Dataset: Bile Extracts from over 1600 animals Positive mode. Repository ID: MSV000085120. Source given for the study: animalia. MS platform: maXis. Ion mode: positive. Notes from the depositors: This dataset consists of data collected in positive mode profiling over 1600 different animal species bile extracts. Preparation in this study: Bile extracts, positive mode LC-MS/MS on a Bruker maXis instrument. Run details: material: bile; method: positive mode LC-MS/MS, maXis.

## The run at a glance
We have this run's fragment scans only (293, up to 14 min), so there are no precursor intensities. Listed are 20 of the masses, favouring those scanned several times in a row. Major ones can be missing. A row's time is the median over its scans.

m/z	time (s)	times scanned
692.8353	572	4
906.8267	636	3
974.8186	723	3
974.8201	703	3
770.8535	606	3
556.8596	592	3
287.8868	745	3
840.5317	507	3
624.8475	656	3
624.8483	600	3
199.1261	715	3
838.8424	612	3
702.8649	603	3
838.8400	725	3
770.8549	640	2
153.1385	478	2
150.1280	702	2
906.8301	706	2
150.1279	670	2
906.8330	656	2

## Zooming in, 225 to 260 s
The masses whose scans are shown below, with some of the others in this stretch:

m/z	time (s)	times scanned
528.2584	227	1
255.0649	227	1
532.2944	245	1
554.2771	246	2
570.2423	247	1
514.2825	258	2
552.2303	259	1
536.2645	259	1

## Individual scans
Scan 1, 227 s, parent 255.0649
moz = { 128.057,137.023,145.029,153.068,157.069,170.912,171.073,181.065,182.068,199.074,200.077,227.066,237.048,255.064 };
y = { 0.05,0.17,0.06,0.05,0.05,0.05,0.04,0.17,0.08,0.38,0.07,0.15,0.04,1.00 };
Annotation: C15H11O4+; most likely C15H10O4 as [M+H]+. No structure assigned. Confidence 0.92. Class: Isoflavonoids.
Structure candidates for C15H10O4 [M+H]+, most likely first:
Daidzein, O=c1c(-c2ccc(O)cc2)coc2cc(O)ccc12 (28%)
Hispidol, O=C1C(=Cc2ccc(O)cc2)Oc2cc(O)ccc21 (10%)
other (62%)
Annotated peaks:
255.064 = C15H11O4+ (precursor)
199.074 = C13H11O2+ loss of C2O2
181.065 = C13H9O+ loss of C2H2O3
145.029 = C9H5O2+ loss of C6H6O2
137.023 = C7H5O3+ loss of C8H6O

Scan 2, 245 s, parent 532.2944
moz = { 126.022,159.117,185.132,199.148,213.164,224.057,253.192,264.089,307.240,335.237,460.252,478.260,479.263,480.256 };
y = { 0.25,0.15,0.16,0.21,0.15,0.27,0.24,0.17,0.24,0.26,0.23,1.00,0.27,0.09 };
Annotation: C26H46NO8S+; most likely C26H45NO8S as [M+H]+. No structure assigned. Confidence 0.90. Class: Steroids and steroid derivatives.
Structure candidates for C26H45NO8S [M+H]+, most likely first:
CC(CC(O)C(=O)NCCS(=O)(=O)O)C1CCC2C3C(O)CC4CC(O)CCC4(C)C3CC(O)C12C (45%)
CC(CC(O)C(=O)NCCS(=O)(=O)O)C1CC(O)C2C3C(O)CC4CC(O)CCC4(C)C3CCC12C (7%)
other (48%)
Annotated peaks:
478.260 = C26H40NO5S+ loss of 3 H2O
460.252 = C26H38NO4S+
307.240 = C23H31+
213.164 = C16H21+
199.148 = C15H19+
185.132 = C14H17+
159.117 = C12H15+
126.022 = C2H8NO3S+

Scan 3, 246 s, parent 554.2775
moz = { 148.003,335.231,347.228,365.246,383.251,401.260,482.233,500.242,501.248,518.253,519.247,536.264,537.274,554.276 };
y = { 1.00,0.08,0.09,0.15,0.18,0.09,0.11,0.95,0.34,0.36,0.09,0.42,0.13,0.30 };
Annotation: Appears at about the same time as scan 2, and together they fit one molecule, C26H45NO8S, as [M+H]+ there and [M+Na]+ here. [M+Na]+ of C26H45NO8S; a weak lead is CC(CC(O)C(=O)NCCS(=O)(=O)O)C1CCC2C3C(O)CC4CC(O)CCC4(C)C3CC(O)C12C or something close to it. Confidence 0.50. Class: Steroids and steroid derivatives.
Structure candidates for C26H45NO8S [M+Na]+, most likely first:
CC(CC(O)C(=O)NCCS(=O)(=O)O)C1CCC2C3C(O)CC4CC(O)CCC4(C)C3CC(O)C12C (39%)
CC(CC(O)C(=O)NCCS(=O)(=O)O)C1CC(O)C2C3C(O)CC4CC(O)CCC4(C)C3CCC12C (5%)
other (56%)
Annotated peaks:
554.276 = C26H45NNaO8S+ (precursor)
536.264 = C26H43NNaO7S+ loss of H2O

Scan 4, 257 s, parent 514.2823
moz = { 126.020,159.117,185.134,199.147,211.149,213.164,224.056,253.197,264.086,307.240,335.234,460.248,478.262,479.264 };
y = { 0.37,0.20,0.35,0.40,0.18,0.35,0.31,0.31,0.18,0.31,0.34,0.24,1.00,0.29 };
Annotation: The ion is C26H44NO7S+. Confidence 0.99. Class: Steroids and steroid derivatives.
Annotated peaks:
478.262 = C26H40NO5S+ loss of 2 H2O
335.234 = C24H31O+
307.240 = C23H31+
224.056 = C10H10NO5+
213.164 = C16H21+
211.149 = C16H19+
199.147 = C15H19+
159.117 = C12H15+
126.020 = C2H8NO3S+

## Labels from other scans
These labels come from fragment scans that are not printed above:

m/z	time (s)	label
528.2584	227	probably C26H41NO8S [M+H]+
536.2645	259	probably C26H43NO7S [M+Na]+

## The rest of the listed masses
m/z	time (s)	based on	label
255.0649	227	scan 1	probably C15H10O4 [M+H]+
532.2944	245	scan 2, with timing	probably [M+H]+ of the molecule that gives 554.2771 (C26H45NO8S)
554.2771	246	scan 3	tentatively CC(CC(O)C(=O)NCCS(=O)(=O)O)C1CCC2C3C(O)CC4CC(O)CCC4(C)C3CC(O)C12C or an isomer, C26H45NO8S [M+Na]+
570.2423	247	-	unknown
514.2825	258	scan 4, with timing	probably [M+H]+ of the molecule that gives 536.2645 (C26H43NO7S)
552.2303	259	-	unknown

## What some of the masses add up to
- At 246 s, 2 masses probably come from one molecule, tentatively CC(CC(O)C(=O)NCCS(=O)(=O)O)C1CCC2C3C(O)CC4CC(O)CCC4(C)C3CC(O)C12C or an isomer (C26H45NO8S): 554.2771 [M+Na]+ and 532.2944 [M+H]+.
- At 259 s, 2 masses probably come from one molecule, C26H43NO7S: 536.2645 [M+Na]+ and 514.2825 [M+H]+.